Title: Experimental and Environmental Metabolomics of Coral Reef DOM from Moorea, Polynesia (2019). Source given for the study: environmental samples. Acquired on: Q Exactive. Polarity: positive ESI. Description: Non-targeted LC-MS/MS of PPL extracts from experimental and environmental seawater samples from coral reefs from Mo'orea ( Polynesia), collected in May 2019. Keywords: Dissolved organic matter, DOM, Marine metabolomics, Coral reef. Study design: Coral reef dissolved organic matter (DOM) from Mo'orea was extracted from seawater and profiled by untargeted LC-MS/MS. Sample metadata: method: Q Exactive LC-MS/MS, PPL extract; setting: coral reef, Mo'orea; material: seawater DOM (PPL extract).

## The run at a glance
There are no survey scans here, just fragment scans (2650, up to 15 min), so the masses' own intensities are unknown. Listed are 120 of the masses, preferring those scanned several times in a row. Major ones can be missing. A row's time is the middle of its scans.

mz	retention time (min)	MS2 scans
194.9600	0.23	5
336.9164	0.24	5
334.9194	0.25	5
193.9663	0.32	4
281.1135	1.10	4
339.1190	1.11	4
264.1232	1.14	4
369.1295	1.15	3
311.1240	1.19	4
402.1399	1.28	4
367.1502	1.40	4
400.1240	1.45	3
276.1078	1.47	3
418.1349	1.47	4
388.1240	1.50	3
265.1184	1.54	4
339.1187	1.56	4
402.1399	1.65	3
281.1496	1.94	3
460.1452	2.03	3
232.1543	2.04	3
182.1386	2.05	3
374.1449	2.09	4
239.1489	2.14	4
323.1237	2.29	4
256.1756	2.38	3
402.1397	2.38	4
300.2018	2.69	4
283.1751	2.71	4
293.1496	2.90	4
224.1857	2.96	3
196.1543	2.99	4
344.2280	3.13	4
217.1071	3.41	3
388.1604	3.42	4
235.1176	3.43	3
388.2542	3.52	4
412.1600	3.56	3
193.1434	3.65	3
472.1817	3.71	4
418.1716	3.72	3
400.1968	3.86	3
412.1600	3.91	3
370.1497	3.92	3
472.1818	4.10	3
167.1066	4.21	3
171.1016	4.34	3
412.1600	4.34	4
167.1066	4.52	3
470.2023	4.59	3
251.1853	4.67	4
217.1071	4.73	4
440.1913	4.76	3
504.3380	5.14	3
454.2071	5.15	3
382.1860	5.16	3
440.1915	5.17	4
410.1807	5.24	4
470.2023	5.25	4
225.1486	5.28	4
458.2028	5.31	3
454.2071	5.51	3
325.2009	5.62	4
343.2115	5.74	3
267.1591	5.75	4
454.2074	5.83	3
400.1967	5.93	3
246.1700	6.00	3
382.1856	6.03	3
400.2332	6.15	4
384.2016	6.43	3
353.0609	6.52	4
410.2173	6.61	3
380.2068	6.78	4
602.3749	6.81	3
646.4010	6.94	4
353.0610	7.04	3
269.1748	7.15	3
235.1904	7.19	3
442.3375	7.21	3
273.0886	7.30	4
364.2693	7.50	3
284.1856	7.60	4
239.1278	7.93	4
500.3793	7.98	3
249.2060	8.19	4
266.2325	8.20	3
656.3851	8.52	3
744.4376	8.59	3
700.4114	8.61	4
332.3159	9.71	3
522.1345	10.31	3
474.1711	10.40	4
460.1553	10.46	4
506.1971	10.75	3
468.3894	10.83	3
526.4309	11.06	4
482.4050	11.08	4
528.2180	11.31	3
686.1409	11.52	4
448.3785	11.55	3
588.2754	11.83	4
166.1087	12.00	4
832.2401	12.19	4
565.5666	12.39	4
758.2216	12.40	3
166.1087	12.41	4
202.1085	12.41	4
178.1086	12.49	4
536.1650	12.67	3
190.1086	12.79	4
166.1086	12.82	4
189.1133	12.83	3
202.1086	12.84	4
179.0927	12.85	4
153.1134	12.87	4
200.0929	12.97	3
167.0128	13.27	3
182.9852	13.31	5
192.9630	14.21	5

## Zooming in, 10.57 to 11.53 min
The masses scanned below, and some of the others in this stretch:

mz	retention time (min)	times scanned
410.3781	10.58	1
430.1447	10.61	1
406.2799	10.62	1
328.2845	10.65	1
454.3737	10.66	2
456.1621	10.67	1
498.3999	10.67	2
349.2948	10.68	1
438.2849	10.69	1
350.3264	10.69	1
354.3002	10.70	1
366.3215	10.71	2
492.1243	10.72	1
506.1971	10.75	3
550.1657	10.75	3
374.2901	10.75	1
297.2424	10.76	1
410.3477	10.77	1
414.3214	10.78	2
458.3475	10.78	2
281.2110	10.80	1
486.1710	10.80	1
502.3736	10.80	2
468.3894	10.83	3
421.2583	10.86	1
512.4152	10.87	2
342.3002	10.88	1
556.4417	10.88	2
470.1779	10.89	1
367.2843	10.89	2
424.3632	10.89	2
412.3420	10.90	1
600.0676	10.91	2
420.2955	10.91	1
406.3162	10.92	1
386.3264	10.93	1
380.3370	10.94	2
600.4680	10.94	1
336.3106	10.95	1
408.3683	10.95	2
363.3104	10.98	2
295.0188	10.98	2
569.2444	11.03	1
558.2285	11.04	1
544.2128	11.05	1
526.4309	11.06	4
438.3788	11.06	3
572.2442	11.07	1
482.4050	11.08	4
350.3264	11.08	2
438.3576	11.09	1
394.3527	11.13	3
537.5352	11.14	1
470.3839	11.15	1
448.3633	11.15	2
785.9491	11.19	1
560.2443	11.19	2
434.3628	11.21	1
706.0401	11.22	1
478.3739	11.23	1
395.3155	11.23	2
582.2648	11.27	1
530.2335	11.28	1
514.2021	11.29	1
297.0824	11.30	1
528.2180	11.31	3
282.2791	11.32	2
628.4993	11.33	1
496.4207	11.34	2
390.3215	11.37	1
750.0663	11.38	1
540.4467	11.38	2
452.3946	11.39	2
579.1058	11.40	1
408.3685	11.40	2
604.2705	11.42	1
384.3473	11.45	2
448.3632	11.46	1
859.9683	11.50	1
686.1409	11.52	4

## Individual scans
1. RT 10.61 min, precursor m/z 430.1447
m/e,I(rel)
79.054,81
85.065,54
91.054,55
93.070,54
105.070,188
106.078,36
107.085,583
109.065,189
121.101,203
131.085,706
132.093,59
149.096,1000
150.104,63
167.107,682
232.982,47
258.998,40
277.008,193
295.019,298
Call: Small ions: 149.096 C10H13O+, 131.085 C10H11+, 121.101 C9H13+, 109.065 C7H9O+, 107.085 C8H11+, 105.070 C8H9+, 93.070 C7H9+, 91.054 C7H7+, 85.065 C5H9O+, 79.054 C6H7+. Formula candidates: C29H20NO3+, score 0.23; C26H21FNO4+, score 0.18. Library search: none.

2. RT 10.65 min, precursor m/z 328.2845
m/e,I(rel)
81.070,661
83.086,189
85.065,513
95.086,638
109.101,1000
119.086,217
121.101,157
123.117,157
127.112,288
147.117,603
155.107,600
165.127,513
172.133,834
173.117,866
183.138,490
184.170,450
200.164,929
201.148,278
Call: The ion is C19H38NO3+. (p = 0.97).
Annotated peaks:
- 201.148 C11H21O3+
- 200.164 C11H22NO2+
- 184.170 C11H22NO+
- 183.138 C11H19O2+
- 173.117 C9H17O3+
- 172.133 C9H18NO2+
- 165.127 C11H17O+
- 155.107 C9H15O2+
- 147.117 C11H15+
- 127.112 C8H15O+
- 123.117 C9H15+
- 121.101 C9H13+
- 119.086 C9H11+
- 109.101 C8H13+
- 95.086 C7H11+
- 85.065 C5H9O+
- 83.086 C6H11+
- 81.070 C6H9+

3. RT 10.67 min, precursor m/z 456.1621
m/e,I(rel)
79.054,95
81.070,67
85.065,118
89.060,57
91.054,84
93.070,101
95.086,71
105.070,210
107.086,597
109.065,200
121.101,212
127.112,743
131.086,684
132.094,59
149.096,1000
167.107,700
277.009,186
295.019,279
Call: Small ions: 167.107 C10H15O2+, 149.096 C10H13O+, 131.086 C10H11+, 127.112 C8H15O+, 121.101 C9H13+, 109.065 C7H9O+, 107.086 C8H11+, 105.070 C8H9+, 95.086 C7H11+, 93.070 C7H9+, 91.054 C7H7+, 89.060 C4H9O2+, 85.065 C5H9O+, 81.070 C6H9+, 79.054 C6H7+. Formula candidates: C20H30N3O5S2+, score 0.24; C19H26N3O10+, score 0.10. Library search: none.

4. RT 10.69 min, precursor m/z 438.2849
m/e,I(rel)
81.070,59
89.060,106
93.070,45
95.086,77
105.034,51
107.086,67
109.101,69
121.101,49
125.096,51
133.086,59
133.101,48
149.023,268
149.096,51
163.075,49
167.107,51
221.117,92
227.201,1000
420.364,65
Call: Likely formula C24H36O6 ([M+NH4]+, ion C24H40NO6+). (p = 0.95).
Annotated peaks:
- 227.201 C14H27O2+
- 221.117 C13H17O3+
- 167.107 C10H15O2+
- 163.075 C10H11O2+
- 149.096 C10H13O+
- 149.023 C8H5O3+
- 133.101 C10H13+
- 125.096 C8H13O+
- 121.101 C9H13+
- 109.101 C8H13+
- 107.086 C8H11+
- 105.034 C7H5O+
- 95.086 C7H11+
- 93.070 C7H9+
- 81.070 C6H9+

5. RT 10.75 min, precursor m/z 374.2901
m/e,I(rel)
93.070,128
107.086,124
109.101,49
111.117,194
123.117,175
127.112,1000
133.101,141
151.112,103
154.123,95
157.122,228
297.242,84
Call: Tentative composition C20H40NO5+. (p = 0.70).
Annotated peaks:
- 297.242 C18H33O3+ loss of C2H7NO2
- 157.122 C9H17O2+
- 154.123 C9H16NO+
- 151.112 C10H15O+
- 133.101 C10H13+
- 127.112 C8H15O+
- 123.117 C9H15+
- 111.117 C8H15+
- 109.101 C8H13+
- 107.086 C8H11+
- 93.070 C7H9+

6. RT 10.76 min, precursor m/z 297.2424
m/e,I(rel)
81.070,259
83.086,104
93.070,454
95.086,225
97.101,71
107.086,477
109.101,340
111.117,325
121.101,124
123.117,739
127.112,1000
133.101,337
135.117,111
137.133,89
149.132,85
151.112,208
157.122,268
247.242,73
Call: The ion is C18H33O3+. (p = 0.99).
Annotated peaks:
- 157.122 C9H17O2+
- 151.112 C10H15O+
- 149.132 C11H17+
- 137.133 C10H17+
- 135.117 C10H15+
- 133.101 C10H13+
- 127.112 C8H15O+
- 123.117 C9H15+
- 121.101 C9H13+
- 111.117 C8H15+
- 109.101 C8H13+
- 107.086 C8H11+
- 97.101 C7H13+
- 95.086 C7H11+
- 93.070 C7H9+
- 83.086 C6H11+
- 81.070 C6H9+

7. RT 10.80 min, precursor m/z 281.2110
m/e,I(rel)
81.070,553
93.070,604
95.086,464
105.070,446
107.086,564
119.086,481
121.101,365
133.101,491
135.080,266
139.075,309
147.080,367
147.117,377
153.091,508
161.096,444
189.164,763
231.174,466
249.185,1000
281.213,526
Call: The ion is C17H29O3+. (p = 1.00).
Annotated peaks:
- 281.213 C17H29O3+ (precursor)
- 249.185 C16H25O2+ loss of CH4O
- 231.174 C16H23O+
- 189.164 C14H21+ loss of C3H8O3
- 153.091 C9H13O2+
- 147.117 C11H15+
- 147.080 C10H11O+
- 139.075 C8H11O2+
- 135.080 C9H11O+
- 133.101 C10H13+
- 121.101 C9H13+
- 119.086 C9H11+
- 107.086 C8H11+
- 105.070 C8H9+
- 95.086 C7H11+
- 93.070 C7H9+
- 81.070 C6H9+

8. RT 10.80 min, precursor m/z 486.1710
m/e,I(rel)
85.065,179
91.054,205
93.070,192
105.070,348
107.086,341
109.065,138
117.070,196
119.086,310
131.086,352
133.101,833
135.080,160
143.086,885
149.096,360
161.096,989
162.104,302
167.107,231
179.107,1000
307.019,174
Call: Tentative composition C24H26ClFN5O3+. The call may need more than this one scan. (p = 0.52).
Annotated peaks:
- 161.096 C11H13O+
- 149.096 C10H13O+
- 143.086 C11H11+
- 135.080 C9H11O+
- 133.101 C10H13+
- 131.086 C10H11+
- 119.086 C9H11+
- 117.070 C9H9+
- 109.065 C7H9O+
- 107.086 C8H11+
- 105.070 C8H9+
- 93.070 C7H9+
- 91.054 C7H7+
- 85.065 C5H9O+
Possible structures for C24H25ClFN5O3 [M+H]+ (probability):
- Canertinib, C=CC(=O)Nc1cc2c(Nc3ccc(F)c(Cl)c3)ncnc2cc1OCCCN1CCOCC1 (0.35)
- none of these (0.65)

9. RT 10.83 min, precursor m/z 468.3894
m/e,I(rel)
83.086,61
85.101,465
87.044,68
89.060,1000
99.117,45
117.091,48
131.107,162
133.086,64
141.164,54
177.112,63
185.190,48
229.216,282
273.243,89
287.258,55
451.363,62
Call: Likely formula C24H50O7 ([M+NH4]+, ion C24H54NO7+). (p = 0.99). Class: Organooxygen compounds.
Annotated peaks:
- 451.363 C24H51O7+ loss of NH3
- 229.216 C14H29O2+
- 185.190 C12H25O+
- 141.164 C10H21+
- 131.107 C7H15O2+
- 117.091 C6H13O2+
- 99.117 C7H15+
- 87.044 C4H7O2+
- 85.101 C6H13+
- 83.086 C6H11+

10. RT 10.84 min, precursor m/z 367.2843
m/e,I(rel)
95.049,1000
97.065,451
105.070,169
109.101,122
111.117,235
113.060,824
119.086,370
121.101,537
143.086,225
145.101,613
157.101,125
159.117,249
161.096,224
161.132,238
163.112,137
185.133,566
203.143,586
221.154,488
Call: The ion is C22H39O4+. (p = 0.95).
Annotated peaks:
- 221.154 C14H21O2+
- 185.133 C14H17+
- 163.112 C11H15O+
- 161.132 C12H17+
- 161.096 C11H13O+
- 159.117 C12H15+
- 157.101 C12H13+
- 145.101 C11H13+
- 143.086 C11H11+
- 121.101 C9H13+
- 119.086 C9H11+
- 113.060 C6H9O2+
- 111.117 C8H15+
- 109.101 C8H13+
- 105.070 C8H9+
- 97.065 C6H9O+
- 95.049 C6H7O+

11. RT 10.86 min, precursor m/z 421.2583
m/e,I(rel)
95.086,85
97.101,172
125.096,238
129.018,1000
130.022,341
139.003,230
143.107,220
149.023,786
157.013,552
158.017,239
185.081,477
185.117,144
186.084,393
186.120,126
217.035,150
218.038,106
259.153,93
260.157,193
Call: Tentative composition C24H37O6+. (p = 0.72).
Annotated peaks:
- 259.153 C13H23O5+
- 185.117 C10H17O3+
- 185.081 C9H13O4+
- 157.013 C6H5O5+
- 149.023 C8H5O3+
- 143.107 C8H15O2+
- 129.018 C5H5O4+
- 125.096 C8H13O+
- 97.101 C7H13+
- 95.086 C7H11+

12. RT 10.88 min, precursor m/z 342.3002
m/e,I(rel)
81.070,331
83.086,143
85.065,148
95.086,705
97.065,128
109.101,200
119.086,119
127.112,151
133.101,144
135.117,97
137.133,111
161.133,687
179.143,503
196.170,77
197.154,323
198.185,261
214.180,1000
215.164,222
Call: The ion is C20H40NO3+. (p = 0.91).
Annotated peaks:
- 215.164 C12H23O3+
- 214.180 C12H24NO2+
- 198.185 C12H24NO+
- 197.154 C12H21O2+
- 196.170 C12H22NO+
- 179.143 C12H19O+
- 161.133 C12H17+
- 137.133 C10H17+
- 135.117 C10H15+
- 133.101 C10H13+
- 127.112 C8H15O+
- 119.086 C9H11+
- 109.101 C8H13+
- 97.065 C6H9O+
- 95.086 C7H11+
- 85.065 C5H9O+
- 83.086 C6H11+
- 81.070 C6H9+

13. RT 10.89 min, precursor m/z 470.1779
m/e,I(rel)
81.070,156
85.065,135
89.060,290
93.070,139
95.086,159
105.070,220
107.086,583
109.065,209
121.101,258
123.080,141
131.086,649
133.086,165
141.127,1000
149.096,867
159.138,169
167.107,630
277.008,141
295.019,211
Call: Small ions: 167.107 C10H15O2+, 159.138 C9H19O2+, 149.096 C10H13O+, 141.127 C9H17O+, 133.086 C6H13O3+, 131.086 C10H11+, 123.080 C8H11O+, 121.101 C9H13+, 109.065 C7H9O+, 107.086 C8H11+, 105.070 C8H9+, 95.086 C7H11+, 93.070 C7H9+, 89.060 C4H9O2+, 85.065 C5H9O+, 81.070 C6H9+. Possible markers: 133.086 (polyethylene glycol unit), 89.060 (polyethylene glycol unit). No formula scored well. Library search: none.

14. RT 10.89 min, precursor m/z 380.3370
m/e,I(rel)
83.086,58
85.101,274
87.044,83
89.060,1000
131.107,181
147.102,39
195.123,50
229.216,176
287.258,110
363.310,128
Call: 3,6,9,12-Tetraoxatetracosan-1-ol, CCCCCCCCCCCCOCCOCCOCCOCCO or a close isomer (C20H42O5, [M+NH4]+). (p = 0.92).
Annotated peaks:
- 363.310 C20H43O5+ loss of NH3
- 287.258 C17H35O3+
- 195.123 C8H19O5+
- 131.107 C7H15O2+
- 87.044 C4H7O2+
- 85.101 C6H13+
- 83.086 C6H11+
Possible structures for C20H42O5 [M+NH4]+ (probability):
- 3,6,9,12-Tetraoxatetracosan-1-ol, CCCCCCCCCCCCOCCOCCOCCOCCO (0.33)
- CCCCCCCCCCOCCOCCOCC(C)OCC(C)O (in silico) (0.07)
- none of these (0.60)

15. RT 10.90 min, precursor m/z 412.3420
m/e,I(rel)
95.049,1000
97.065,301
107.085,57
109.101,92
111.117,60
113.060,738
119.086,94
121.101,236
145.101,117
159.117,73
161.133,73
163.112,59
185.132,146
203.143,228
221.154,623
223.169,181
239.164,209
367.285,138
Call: The ion is C24H46NO4+. (p = 0.92).
Annotated peaks:
- 367.285 C22H39O4+ loss of C2H7N
- 239.164 C14H23O3+
- 223.169 C14H23O2+
- 221.154 C14H21O2+
- 203.143 C14H19O+
- 185.132 C14H17+
- 163.112 C11H15O+
- 161.133 C12H17+
- 159.117 C12H15+
- 145.101 C11H13+
- 121.101 C9H13+
- 119.086 C9H11+
- 113.060 C6H9O2+
- 111.117 C8H15+
- 109.101 C8H13+
- 107.085 C8H11+
- 97.065 C6H9O+
- 95.049 C6H7O+

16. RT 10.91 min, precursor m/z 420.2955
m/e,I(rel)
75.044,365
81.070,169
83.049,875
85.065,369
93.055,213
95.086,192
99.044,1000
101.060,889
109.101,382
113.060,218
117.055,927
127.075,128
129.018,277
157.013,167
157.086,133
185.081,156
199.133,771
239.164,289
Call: The ion is C21H42NO7+. Another ion of the same compound would help confirm this. (p = 0.92).
Annotated peaks:
- 199.133 C11H19O3+
- 185.081 C9H13O4+
- 157.086 C8H13O3+
- 157.013 C6H5O5+
- 129.018 C5H5O4+
- 127.075 C7H11O2+
- 117.055 C5H9O3+
- 113.060 C6H9O2+
- 109.101 C8H13+
- 101.060 C5H9O2+
- 99.044 C5H7O2+
- 95.086 C7H11+
- 93.055 C3H9O3+
- 85.065 C5H9O+
- 83.049 C5H7O+
- 81.070 C6H9+
- 75.044 C3H7O2+

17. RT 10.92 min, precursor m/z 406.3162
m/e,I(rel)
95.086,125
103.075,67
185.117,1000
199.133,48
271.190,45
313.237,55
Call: Likely formula C21H40O6 ([M+NH4]+, ion C21H44NO6+). (p = 0.93). Class: Fatty Acyls.
Annotated peaks:
- 313.237 C18H33O4+
- 199.133 C11H19O3+
- 185.117 C10H17O3+
- 103.075 C5H11O2+
- 95.086 C7H11+

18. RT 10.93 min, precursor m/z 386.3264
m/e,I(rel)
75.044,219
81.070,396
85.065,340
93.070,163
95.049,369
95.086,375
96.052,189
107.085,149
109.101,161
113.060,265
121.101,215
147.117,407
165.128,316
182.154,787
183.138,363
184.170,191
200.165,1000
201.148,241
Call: Tentative composition C22H44NO4+. (p = 0.88).
Annotated peaks:
- 201.148 C11H21O3+
- 200.165 C11H22NO2+
- 184.170 C11H22NO+
- 183.138 C11H19O2+
- 182.154 C11H20NO+
- 165.128 C11H17O+
- 147.117 C11H15+
- 121.101 C9H13+
- 113.060 C6H9O2+
- 109.101 C8H13+
- 107.085 C8H11+
- 95.086 C7H11+
- 95.049 C6H7O+
- 93.070 C7H9+
- 85.065 C5H9O+
- 81.070 C6H9+
- 75.044 C3H7O2+

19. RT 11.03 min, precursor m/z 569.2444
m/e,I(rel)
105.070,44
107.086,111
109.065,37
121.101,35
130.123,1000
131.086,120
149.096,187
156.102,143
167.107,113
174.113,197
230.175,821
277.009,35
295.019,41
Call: Small ions: 174.113 C8H16NO3+, 167.107 C10H15O2+, 156.102 C8H14NO2+, 149.096 C10H13O+, 131.086 C10H11+, 130.123 C7H16NO+, 107.086 C8H11+. No formula scored well. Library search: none.

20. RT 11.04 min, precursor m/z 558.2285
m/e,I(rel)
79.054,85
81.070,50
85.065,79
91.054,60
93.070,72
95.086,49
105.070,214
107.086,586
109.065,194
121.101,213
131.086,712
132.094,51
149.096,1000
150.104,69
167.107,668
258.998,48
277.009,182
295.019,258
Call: Small ions: 167.107 C10H15O2+, 149.096 C10H13O+, 131.086 C10H11+, 121.101 C9H13+, 109.065 C7H9O+, 107.086 C8H11+, 105.070 C8H9+, 93.070 C7H9+, 91.054 C7H7+, 85.065 C5H9O+, 81.070 C6H9+, 79.054 C6H7+. Formula candidates: C26H41NO8PS+, score 0.09; C20H42NNaO13P+, score 0.08. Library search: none.

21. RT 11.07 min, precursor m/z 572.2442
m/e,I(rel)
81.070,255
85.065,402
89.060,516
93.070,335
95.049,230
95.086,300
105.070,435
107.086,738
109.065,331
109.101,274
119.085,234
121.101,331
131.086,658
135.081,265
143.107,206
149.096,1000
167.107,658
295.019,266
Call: Small ions: 149.096 C10H13O+, 143.107 C8H15O2+, 135.081 C9H11O+, 131.086 C10H11+, 121.101 C9H13+, 119.085 C9H11+, 109.101 C8H13+, 109.065 C7H9O+, 107.086 C8H11+, 105.070 C8H9+, 95.086 C7H11+, 95.049 C6H7O+, 93.070 C7H9+, 89.060 C4H9O2+, 85.065 C5H9O+, 81.070 C6H9+. Possible markers: 89.060 (polyethylene glycol unit). No formula scored well. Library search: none.

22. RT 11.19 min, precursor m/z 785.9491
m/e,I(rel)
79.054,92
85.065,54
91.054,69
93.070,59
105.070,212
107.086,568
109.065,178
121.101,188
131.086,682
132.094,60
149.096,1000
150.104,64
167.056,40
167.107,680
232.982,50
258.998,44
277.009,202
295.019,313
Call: Small ions: 167.107 C10H15O2+, 149.096 C10H13O+, 131.086 C10H11+, 121.101 C9H13+, 109.065 C7H9O+, 107.086 C8H11+, 105.070 C8H9+, 93.070 C7H9+, 85.065 C5H9O+, 79.054 C6H7+. No formula scored well. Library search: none.

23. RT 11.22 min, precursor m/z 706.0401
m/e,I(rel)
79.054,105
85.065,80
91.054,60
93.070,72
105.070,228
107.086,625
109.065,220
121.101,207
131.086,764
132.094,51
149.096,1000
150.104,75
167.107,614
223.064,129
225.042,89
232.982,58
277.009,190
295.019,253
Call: Small ions: 167.107 C10H15O2+, 149.096 C10H13O+, 131.086 C10H11+, 121.101 C9H13+, 109.065 C7H9O+, 107.086 C8H11+, 105.070 C8H9+, 93.070 C7H9+, 85.065 C5H9O+, 79.054 C6H7+. No formula scored well. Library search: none.

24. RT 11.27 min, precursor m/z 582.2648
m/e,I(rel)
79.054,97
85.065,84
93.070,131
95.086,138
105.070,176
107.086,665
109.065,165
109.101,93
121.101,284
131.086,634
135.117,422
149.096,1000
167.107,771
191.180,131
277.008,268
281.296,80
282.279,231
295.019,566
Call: Small ions: 167.107 C10H15O2+, 149.096 C10H13O+, 135.117 C10H15+, 131.086 C10H11+, 121.101 C9H13+, 109.101 C8H13+, 109.065 C7H9O+, 107.086 C8H11+, 105.070 C8H9+, 95.086 C7H11+, 93.070 C7H9+, 85.065 C5H9O+, 79.054 C6H7+. Formula candidates: C27H40N3O11+, score 0.11. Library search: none.

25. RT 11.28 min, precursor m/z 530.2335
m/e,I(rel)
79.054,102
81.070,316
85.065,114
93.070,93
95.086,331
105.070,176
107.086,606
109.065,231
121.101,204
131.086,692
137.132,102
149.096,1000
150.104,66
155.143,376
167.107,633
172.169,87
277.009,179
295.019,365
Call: Small ions: 172.169 C10H22NO+, 167.107 C10H15O2+, 155.143 C10H19O+, 149.096 C10H13O+, 137.132 C10H17+, 131.086 C10H11+, 121.101 C9H13+, 109.065 C7H9O+, 107.086 C8H11+, 105.070 C8H9+, 95.086 C7H11+, 93.070 C7H9+, 85.065 C5H9O+, 81.070 C6H9+, 79.054 C6H7+. Formula candidates: C23H36N3O11+, score 0.11. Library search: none.

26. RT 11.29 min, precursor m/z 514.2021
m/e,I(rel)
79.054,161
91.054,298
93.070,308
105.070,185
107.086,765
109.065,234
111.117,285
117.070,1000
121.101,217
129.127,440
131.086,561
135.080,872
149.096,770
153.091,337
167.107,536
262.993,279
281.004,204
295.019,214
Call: Small ions: 167.107 C10H15O2+, 153.091 C9H13O2+, 149.096 C10H13O+, 135.080 C9H11O+, 131.086 C10H11+, 129.127 C8H17O+, 121.101 C9H13+, 117.070 C9H9+, 111.117 C8H15+, 109.065 C7H9O+, 107.086 C8H11+, 105.070 C8H9+, 93.070 C7H9+, 91.054 C7H7+, 79.054 C6H7+. Possible markers: 91.054 (benzyl or tropylium). No formula scored well. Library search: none.

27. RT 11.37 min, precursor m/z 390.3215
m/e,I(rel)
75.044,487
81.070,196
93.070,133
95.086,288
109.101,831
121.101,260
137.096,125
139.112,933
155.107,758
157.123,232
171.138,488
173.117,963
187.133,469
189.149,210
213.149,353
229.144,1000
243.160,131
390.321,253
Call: Tentative composition C21H44NO5+. (p = 0.67).
Annotated peaks:
- 390.321 C21H44NO5+ (precursor)
- 213.149 C12H21O3+
- 189.149 C10H21O3+
- 187.133 C10H19O3+
- 173.117 C9H17O3+
- 171.138 C10H19O2+
- 157.123 C9H17O2+
- 155.107 C9H15O2+
- 139.112 C9H15O+
- 137.096 C9H13O+
- 121.101 C9H13+
- 109.101 C8H13+
- 95.086 C7H11+
- 93.070 C7H9+
- 81.070 C6H9+
- 75.044 C3H7O2+

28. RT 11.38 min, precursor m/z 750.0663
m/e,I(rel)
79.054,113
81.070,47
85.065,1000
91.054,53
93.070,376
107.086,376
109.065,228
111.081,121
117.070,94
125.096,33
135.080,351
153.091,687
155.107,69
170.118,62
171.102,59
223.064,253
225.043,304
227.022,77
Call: Small ions: 171.102 C9H15O3+, 170.118 C9H16NO2+, 155.107 C9H15O2+, 153.091 C9H13O2+, 135.080 C9H11O+, 117.070 C9H9+, 111.081 C7H11O+, 109.065 C7H9O+, 107.086 C8H11+, 93.070 C7H9+, 91.054 C7H7+, 85.065 C5H9O+, 79.054 C6H7+. No formula scored well. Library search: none.

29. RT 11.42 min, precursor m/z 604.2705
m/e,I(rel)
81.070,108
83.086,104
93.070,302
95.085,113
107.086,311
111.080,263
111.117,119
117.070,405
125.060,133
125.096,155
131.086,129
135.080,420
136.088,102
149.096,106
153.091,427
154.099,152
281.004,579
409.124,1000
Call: Small ions: 153.091 C9H13O2+, 149.096 C10H13O+, 135.080 C9H11O+, 131.086 C10H11+, 125.096 C8H13O+, 125.060 C7H9O2+, 117.070 C9H9+, 111.117 C8H15+, 111.080 C7H11O+, 107.086 C8H11+, 95.085 C7H11+, 93.070 C7H9+, 83.086 C6H11+, 81.070 C6H9+. No formula scored well. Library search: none.

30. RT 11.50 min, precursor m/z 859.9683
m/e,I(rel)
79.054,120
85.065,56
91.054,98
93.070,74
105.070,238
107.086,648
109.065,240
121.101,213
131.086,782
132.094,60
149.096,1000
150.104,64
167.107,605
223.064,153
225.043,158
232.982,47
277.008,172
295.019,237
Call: Small ions: 167.107 C10H15O2+, 149.096 C10H13O+, 131.086 C10H11+, 121.101 C9H13+, 109.065 C7H9O+, 107.086 C8H11+, 105.070 C8H9+, 93.070 C7H9+, 91.054 C7H7+, 85.065 C5H9O+, 79.054 C6H7+. No formula scored well. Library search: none.

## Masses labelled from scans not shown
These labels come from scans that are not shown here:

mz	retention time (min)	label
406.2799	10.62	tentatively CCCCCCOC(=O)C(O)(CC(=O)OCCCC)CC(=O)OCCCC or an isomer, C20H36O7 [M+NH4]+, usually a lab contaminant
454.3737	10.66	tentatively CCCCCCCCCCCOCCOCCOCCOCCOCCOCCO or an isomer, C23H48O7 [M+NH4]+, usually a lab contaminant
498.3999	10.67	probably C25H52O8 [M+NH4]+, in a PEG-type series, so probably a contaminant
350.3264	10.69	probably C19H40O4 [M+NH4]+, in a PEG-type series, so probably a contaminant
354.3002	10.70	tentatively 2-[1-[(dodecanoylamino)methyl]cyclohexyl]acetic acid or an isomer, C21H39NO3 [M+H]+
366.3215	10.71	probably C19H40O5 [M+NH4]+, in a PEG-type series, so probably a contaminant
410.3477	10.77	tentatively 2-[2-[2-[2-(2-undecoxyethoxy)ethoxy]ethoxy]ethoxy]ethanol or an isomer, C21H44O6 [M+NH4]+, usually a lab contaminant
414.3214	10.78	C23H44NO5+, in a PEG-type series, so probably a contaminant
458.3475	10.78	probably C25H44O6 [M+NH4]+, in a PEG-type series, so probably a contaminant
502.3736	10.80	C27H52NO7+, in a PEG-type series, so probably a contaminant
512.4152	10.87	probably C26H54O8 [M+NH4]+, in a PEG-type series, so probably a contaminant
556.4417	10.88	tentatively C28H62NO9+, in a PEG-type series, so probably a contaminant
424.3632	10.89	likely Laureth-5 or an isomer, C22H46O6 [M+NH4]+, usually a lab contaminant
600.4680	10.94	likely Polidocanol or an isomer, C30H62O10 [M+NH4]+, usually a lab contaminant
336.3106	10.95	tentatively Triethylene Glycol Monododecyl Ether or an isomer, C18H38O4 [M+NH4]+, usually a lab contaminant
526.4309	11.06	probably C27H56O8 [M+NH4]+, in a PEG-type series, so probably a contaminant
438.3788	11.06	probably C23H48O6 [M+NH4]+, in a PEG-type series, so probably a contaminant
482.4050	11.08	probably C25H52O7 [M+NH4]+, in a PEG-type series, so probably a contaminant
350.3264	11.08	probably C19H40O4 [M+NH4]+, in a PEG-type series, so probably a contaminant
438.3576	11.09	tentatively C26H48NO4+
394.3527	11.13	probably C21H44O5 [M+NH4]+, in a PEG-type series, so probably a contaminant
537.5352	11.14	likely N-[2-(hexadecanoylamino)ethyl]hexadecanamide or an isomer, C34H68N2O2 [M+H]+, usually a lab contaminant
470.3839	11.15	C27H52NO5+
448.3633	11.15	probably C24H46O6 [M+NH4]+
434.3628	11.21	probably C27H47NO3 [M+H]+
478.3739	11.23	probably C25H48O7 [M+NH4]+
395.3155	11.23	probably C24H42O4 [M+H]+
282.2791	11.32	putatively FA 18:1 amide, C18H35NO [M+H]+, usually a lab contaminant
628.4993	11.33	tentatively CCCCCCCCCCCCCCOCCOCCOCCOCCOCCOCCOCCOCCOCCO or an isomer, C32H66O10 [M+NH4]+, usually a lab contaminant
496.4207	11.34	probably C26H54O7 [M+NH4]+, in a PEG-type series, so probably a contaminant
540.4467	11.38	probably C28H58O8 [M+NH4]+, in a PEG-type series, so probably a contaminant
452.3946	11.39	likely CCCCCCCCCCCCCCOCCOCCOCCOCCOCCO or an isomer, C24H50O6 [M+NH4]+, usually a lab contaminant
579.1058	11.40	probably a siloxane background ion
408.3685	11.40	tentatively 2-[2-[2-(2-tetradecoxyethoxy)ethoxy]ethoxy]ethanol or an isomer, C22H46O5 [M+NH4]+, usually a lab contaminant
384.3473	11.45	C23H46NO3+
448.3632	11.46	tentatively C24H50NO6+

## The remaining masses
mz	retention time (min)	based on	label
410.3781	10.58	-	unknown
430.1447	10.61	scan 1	unknown
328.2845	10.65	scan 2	C19H38NO3+
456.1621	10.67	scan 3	unknown
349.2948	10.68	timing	probably [M+H]+ of the molecule that gives 366.3215 (C19H40O5), in a PEG-type series, so probably a contaminant
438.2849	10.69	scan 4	probably C24H36O6 [M+NH4]+
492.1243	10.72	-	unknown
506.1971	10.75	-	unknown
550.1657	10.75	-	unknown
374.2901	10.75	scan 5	tentatively C20H40NO5+
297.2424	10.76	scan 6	C18H33O3+
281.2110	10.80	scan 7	C17H29O3+
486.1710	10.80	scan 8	tentatively C24H26ClFN5O3+
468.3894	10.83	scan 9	probably C24H50O7 [M+NH4]+, in a PEG-type series, so probably a contaminant
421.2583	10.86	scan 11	tentatively C24H37O6+
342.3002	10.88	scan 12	C20H40NO3+
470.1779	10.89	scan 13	unknown
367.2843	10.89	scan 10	C22H39O4+
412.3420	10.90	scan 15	C24H46NO4+
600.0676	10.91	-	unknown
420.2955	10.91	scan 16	probably C21H42NO7+
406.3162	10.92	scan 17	probably C21H40O6 [M+NH4]+
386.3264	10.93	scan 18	tentatively C22H44NO4+
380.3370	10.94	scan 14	3,6,9,12-Tetraoxatetracosan-1-ol or an isomer, C20H42O5 [M+NH4]+, usually a lab contaminant
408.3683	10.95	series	likely a PEG-type polymer or detergent, one of a series with steps of C2H4O
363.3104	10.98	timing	probably [M+H]+ of the molecule that gives 380.3370 (3,6,9,12-Tetraoxatetracosan-1-ol or an isomer), usually a lab contaminant
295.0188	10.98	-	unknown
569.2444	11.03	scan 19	unknown
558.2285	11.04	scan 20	unknown
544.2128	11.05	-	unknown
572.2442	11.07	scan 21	unknown
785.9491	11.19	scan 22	unknown
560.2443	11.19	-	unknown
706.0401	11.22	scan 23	unknown
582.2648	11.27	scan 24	unknown
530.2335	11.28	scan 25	unknown
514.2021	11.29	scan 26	unknown
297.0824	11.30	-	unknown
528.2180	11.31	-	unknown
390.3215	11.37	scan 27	tentatively C21H44NO5+
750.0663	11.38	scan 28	unknown
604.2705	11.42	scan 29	unknown
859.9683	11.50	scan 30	unknown
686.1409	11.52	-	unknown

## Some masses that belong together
- At 10.71 min, 2 masses probably come from one molecule, C19H40O5, in a PEG-type series, so probably a contaminant: 366.3215 [M+NH4]+ and 349.2948 [M+H]+.
- At 10.94 min, 2 masses probably come from one molecule, 3,6,9,12-Tetraoxatetracosan-1-ol or an isomer (C20H42O5), usually a lab contaminant: 380.3370 [M+NH4]+ and 363.3104 [M+H]+.